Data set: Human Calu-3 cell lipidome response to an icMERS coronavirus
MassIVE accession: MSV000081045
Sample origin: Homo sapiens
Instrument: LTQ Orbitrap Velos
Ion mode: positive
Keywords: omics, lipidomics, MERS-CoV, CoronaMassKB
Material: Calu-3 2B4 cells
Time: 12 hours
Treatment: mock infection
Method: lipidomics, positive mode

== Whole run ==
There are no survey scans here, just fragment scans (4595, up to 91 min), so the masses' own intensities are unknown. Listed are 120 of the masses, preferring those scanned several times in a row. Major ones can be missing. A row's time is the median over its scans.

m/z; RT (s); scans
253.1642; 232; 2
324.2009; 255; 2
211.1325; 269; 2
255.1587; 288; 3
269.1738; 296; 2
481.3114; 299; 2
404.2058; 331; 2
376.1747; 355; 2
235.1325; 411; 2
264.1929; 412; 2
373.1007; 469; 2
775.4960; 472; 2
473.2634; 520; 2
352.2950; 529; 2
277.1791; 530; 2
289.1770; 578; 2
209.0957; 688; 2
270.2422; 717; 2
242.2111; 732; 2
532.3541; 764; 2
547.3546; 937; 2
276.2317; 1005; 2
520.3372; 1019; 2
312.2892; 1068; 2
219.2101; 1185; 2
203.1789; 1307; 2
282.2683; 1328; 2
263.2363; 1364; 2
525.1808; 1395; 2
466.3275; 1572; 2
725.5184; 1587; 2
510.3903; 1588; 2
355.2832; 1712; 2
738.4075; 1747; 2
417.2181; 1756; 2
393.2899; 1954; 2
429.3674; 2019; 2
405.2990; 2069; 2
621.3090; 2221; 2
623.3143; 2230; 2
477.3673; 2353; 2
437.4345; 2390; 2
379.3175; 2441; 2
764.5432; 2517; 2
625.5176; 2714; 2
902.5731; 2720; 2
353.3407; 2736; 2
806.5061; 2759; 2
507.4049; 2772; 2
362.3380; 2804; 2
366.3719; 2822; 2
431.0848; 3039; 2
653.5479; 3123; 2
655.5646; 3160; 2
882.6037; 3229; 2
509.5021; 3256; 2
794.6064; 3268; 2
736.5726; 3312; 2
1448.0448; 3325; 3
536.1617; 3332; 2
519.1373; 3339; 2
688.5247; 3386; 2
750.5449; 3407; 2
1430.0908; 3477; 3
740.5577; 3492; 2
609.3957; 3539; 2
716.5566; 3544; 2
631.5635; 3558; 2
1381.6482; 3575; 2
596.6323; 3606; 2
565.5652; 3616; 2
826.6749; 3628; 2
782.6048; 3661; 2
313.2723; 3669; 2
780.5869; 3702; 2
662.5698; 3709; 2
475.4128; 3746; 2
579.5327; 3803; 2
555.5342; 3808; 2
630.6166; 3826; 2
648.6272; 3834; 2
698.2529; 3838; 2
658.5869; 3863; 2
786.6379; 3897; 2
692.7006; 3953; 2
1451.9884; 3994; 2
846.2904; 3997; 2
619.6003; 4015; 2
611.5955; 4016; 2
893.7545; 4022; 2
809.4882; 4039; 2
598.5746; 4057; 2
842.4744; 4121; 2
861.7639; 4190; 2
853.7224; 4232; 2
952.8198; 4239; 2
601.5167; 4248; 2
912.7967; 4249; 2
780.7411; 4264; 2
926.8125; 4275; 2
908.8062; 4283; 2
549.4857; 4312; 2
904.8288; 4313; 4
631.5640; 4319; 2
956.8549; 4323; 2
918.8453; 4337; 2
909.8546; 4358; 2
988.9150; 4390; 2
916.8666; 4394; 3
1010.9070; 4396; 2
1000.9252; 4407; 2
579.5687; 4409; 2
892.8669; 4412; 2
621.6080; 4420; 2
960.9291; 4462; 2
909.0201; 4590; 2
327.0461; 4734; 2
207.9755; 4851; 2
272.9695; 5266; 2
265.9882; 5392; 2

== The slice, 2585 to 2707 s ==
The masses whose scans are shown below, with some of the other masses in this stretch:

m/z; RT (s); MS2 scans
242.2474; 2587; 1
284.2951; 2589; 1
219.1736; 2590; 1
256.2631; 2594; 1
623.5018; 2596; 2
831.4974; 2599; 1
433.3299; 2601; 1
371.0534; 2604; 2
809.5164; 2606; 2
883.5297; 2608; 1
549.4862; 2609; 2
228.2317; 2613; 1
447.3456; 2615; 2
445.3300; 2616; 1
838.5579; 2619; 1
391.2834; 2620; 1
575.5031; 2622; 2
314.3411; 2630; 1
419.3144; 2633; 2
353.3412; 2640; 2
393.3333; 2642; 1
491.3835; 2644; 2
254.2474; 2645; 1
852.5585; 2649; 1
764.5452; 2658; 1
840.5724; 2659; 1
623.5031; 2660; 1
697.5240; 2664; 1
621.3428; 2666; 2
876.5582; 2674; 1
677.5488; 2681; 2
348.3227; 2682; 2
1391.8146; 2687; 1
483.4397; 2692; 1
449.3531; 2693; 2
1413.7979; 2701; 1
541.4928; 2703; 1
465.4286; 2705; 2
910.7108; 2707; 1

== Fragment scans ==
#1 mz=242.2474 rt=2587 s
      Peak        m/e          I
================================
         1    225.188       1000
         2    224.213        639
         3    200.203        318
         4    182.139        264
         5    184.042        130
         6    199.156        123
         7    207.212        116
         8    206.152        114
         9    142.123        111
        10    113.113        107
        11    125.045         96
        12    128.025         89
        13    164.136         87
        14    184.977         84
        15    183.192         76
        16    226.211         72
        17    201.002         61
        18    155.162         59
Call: Ion formula probably C15H32NO+. A better scan would help confirm this. Much of the strong signal is not assigned to this ion.

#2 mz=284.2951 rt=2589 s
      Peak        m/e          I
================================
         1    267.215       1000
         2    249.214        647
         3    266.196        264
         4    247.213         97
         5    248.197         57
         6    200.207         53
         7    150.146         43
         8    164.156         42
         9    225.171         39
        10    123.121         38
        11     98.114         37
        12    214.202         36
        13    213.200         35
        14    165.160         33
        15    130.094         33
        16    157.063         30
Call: Ion formula probably C18H38NO+. A better scan would help confirm this. Much of the strong signal is not assigned to this ion.

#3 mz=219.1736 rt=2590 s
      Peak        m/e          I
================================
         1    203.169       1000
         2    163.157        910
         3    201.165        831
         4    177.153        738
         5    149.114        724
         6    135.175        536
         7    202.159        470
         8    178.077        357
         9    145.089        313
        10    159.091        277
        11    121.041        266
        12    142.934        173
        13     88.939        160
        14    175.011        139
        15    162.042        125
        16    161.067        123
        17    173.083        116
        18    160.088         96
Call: Ion formula probably C15H23O+. Much of the strong signal is not assigned to this ion.

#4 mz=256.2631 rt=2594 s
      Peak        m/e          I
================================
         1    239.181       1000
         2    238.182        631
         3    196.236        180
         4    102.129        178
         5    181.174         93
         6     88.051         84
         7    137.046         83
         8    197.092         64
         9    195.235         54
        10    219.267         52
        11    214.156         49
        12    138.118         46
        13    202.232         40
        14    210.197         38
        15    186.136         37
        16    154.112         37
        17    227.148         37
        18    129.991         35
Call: Ion formula probably C16H34NO+. Much of the strong signal is not assigned to this ion.

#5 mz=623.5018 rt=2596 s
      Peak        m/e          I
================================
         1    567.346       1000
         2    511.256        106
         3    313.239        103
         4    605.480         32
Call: Composition C41H67O4+; not identified further. A better scan would help confirm this. Much of the strong signal is not assigned to this ion.

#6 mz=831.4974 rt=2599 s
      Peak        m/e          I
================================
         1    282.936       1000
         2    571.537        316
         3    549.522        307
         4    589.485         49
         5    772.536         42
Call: Composition C41H77NaO13P+; not identified further. A better scan would help confirm this. Much of the strong signal is not assigned to this ion.

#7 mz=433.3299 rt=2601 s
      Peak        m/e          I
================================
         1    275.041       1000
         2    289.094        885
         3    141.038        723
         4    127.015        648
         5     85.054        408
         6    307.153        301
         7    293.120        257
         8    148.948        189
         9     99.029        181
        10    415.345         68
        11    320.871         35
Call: Ion formula probably C27H45O4+. A better scan would help confirm this. Much of the strong signal is not assigned to this ion.

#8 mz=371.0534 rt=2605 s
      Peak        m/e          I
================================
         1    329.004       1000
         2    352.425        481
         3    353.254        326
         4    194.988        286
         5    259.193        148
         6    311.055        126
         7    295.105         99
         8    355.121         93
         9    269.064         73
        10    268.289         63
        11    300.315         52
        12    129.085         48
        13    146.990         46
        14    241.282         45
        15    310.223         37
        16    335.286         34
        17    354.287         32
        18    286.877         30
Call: Reads as metal adduct ion. A better scan would help confirm this.

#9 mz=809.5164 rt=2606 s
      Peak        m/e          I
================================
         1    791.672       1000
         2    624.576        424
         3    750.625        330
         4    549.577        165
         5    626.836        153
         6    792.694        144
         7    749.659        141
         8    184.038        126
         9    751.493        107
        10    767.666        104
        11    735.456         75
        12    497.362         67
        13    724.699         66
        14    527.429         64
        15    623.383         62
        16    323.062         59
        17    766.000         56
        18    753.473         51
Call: Ion formula probably C41H78O13P+. Another ion of the same compound would help confirm this. Much of the strong signal is not assigned to this ion.

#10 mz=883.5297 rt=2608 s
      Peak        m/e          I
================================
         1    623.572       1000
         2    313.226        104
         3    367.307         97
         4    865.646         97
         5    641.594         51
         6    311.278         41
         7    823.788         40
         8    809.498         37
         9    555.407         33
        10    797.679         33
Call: Composition C47H80O13P+; not identified further. A better scan would help confirm this.

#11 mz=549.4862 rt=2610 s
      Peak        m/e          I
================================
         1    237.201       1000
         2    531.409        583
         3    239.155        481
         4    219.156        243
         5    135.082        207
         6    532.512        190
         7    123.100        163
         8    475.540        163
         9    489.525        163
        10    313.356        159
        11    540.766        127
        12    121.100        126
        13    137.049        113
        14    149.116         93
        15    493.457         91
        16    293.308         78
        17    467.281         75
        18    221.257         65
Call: Composition C35H65O4+; not identified further. A better scan would help confirm this.

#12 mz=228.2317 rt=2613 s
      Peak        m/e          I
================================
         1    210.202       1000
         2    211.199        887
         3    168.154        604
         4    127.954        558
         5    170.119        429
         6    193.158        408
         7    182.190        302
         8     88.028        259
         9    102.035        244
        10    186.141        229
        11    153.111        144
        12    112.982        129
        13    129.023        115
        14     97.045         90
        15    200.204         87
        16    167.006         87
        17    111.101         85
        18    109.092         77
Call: Ion formula probably C14H30NO+. Much of the strong signal is not assigned to this ion.

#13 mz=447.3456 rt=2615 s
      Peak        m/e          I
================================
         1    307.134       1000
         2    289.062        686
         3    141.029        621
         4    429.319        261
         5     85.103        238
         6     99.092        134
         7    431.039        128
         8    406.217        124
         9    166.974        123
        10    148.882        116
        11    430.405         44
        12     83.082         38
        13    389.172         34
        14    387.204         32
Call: Ion formula probably C28H47O4+. Much of the strong signal is not assigned to this ion.

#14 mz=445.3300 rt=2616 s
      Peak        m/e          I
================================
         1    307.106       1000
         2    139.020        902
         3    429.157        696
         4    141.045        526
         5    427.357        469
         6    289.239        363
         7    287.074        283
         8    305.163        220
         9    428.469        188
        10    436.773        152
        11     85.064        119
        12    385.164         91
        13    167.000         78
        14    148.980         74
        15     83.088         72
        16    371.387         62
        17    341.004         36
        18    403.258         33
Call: Ion formula probably C28H45O4+. A better scan would help confirm this.

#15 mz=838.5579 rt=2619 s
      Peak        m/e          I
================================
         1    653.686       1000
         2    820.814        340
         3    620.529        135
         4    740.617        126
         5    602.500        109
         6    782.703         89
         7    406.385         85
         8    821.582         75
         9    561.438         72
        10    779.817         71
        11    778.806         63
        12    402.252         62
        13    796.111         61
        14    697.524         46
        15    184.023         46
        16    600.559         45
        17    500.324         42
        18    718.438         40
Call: Ion formula probably C46H81NO10P+. A better scan would help confirm this. Much of the strong signal is not assigned to this ion.

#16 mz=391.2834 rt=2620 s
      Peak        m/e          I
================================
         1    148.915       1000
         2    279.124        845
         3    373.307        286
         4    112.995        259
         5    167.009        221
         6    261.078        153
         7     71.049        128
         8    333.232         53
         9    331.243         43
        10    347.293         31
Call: Ion formula probably C24H39O4+. Much of the strong signal is not assigned to this ion.

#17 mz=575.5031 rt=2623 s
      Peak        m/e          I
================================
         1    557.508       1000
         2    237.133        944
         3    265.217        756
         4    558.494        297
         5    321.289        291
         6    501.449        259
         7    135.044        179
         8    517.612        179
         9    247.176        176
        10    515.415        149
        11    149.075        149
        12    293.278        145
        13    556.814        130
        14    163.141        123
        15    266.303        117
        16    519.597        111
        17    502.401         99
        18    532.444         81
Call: Ion formula probably C37H67O4+. A better scan would help confirm this.

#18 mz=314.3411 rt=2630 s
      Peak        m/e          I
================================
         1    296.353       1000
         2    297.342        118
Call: Ion formula probably C20H44NO+. A better scan would help confirm this. Much of the strong signal is not assigned to this ion.

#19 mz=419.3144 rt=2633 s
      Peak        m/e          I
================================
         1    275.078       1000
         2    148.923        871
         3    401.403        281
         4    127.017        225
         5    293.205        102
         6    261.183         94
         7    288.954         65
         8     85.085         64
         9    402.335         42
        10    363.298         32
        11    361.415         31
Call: Composition C26H43O4+; not identified further. A better scan would help confirm this. Much of the strong signal is not assigned to this ion.

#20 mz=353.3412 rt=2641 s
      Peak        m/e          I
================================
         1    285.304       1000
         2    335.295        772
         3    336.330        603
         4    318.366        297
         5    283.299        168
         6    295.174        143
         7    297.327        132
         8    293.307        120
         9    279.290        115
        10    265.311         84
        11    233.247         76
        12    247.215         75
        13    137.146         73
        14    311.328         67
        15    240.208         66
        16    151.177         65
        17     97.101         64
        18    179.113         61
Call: Composition C23H45O2+; not identified further. A better scan would help confirm this. Much of the strong signal is not assigned to this ion.

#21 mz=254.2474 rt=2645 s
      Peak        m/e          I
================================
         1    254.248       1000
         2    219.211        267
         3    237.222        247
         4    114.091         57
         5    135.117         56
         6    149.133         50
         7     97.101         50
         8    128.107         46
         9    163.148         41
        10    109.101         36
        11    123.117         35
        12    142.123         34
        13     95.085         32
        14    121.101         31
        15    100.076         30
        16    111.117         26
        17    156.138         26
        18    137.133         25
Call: A weak lead: FA 16:1 amide, C16H31NO, [M+H]+.
Peak formulas, by exact mass:
  254.248 = C16H32NO+ (precursor)
  237.222 = C16H29O+ (NH3 lost)
  219.211 = C16H27+ (H2O + NH3 lost)
  156.138 = C9H18NO+ (C7H14 lost)
  142.123 = C8H16NO+
  137.133 = C10H17+
  135.117 = C10H15+
  128.107 = C7H14NO+
  123.117 = C9H15+
  121.101 = C9H13+
  114.091 = C6H12NO+
  111.117 = C8H15+
  109.101 = C8H13+
  100.076 = C5H10NO+
  97.101 = C7H13+
  95.085 = C7H11+

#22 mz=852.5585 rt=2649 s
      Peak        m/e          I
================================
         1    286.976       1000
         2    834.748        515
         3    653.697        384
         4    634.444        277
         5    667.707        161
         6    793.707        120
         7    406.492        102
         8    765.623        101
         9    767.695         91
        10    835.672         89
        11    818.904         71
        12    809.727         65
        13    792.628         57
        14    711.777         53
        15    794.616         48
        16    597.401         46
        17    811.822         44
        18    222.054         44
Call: Ion formula probably C43H83NO13P+. Another ion of the same compound would help confirm this.

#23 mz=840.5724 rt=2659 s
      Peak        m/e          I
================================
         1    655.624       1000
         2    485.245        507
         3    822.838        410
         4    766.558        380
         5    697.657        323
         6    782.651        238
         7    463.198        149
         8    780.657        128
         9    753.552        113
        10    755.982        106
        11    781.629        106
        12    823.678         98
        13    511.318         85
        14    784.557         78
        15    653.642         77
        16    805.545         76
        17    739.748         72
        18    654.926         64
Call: Ion formula probably C46H83NO10P+.

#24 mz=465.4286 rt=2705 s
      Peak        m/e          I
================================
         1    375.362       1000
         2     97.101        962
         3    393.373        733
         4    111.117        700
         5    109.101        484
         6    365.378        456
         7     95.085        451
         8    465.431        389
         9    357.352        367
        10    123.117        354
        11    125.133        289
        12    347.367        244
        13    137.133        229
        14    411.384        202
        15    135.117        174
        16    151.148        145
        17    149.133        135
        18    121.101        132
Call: Ion formula probably C30H57O3+.
Peak formulas, by exact mass:
  465.431 = C30H57O3+ (precursor)
  411.384 = C26H51O3+ (C4H6 lost)
  393.373 = C26H49O2+ (C4H8O lost)
  375.362 = C26H47O+ (C4H10O2 lost)
  365.378 = C25H49O+
  347.367 = C25H47+
  151.148 = C11H19+
  149.133 = C11H17+
  137.133 = C10H17+
  135.117 = C10H15+
  125.133 = C9H17+
  123.117 = C9H15+
  121.101 = C9H13+
  111.117 = C8H15+
  109.101 = C8H13+
  97.101 = C7H13+
  95.085 = C7H11+

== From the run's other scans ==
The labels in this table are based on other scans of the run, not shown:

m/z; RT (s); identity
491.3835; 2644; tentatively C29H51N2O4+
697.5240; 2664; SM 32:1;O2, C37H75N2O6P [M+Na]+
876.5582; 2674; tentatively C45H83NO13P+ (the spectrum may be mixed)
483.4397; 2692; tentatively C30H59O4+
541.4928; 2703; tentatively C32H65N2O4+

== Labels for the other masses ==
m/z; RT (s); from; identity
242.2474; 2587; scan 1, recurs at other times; tentatively C15H32NO+ (the spectrum may be mixed) (perhaps background, or a peak's tail)
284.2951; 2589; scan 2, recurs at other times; tentatively C18H38NO+ (the spectrum may be mixed) (perhaps background, or a peak's tail)
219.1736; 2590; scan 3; tentatively C15H23O+ (the spectrum may be mixed)
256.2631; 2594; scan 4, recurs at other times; tentatively C16H34NO+ (the spectrum may be mixed) (perhaps background, or a peak's tail)
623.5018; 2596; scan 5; probably C41H67O4+ (the spectrum may be mixed)
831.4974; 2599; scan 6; probably C41H77NaO13P+ (the spectrum may be mixed)
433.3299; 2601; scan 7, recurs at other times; tentatively C27H45O4+ (the spectrum may be mixed) (perhaps background, or a peak's tail)
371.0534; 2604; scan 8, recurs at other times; probably a metal adduct ion (perhaps background, or a peak's tail)
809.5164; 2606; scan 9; tentatively C41H78O13P+ (the spectrum may be mixed)
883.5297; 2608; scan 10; probably C47H80O13P+
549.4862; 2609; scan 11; probably C35H65O4+
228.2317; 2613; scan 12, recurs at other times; tentatively C14H30NO+ (the spectrum may be mixed) (perhaps background, or a peak's tail)
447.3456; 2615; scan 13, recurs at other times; tentatively C28H47O4+ (the spectrum may be mixed) (perhaps background, or a peak's tail)
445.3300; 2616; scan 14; tentatively C28H45O4+
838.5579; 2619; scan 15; tentatively C46H81NO10P+ (the spectrum may be mixed)
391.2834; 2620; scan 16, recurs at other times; tentatively C24H39O4+ (the spectrum may be mixed) (perhaps background, or a peak's tail)
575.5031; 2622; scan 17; tentatively C37H67O4+
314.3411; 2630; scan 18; tentatively C20H44NO+ (the spectrum may be mixed)
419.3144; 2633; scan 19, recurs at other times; probably C26H43O4+ (the spectrum may be mixed) (perhaps background, or a peak's tail)
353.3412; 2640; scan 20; probably C23H45O2+ (the spectrum may be mixed)
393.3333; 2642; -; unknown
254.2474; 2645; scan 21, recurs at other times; tentatively FA 16:1 amide, C16H31NO [M+H]+ (perhaps background, or a peak's tail)
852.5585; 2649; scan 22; tentatively C43H83NO13P+
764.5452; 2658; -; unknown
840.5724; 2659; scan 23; tentatively C46H83NO10P+
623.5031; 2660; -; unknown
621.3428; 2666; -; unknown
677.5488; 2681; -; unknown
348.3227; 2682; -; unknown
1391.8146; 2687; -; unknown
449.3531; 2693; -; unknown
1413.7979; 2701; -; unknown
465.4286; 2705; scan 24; tentatively C30H57O3+
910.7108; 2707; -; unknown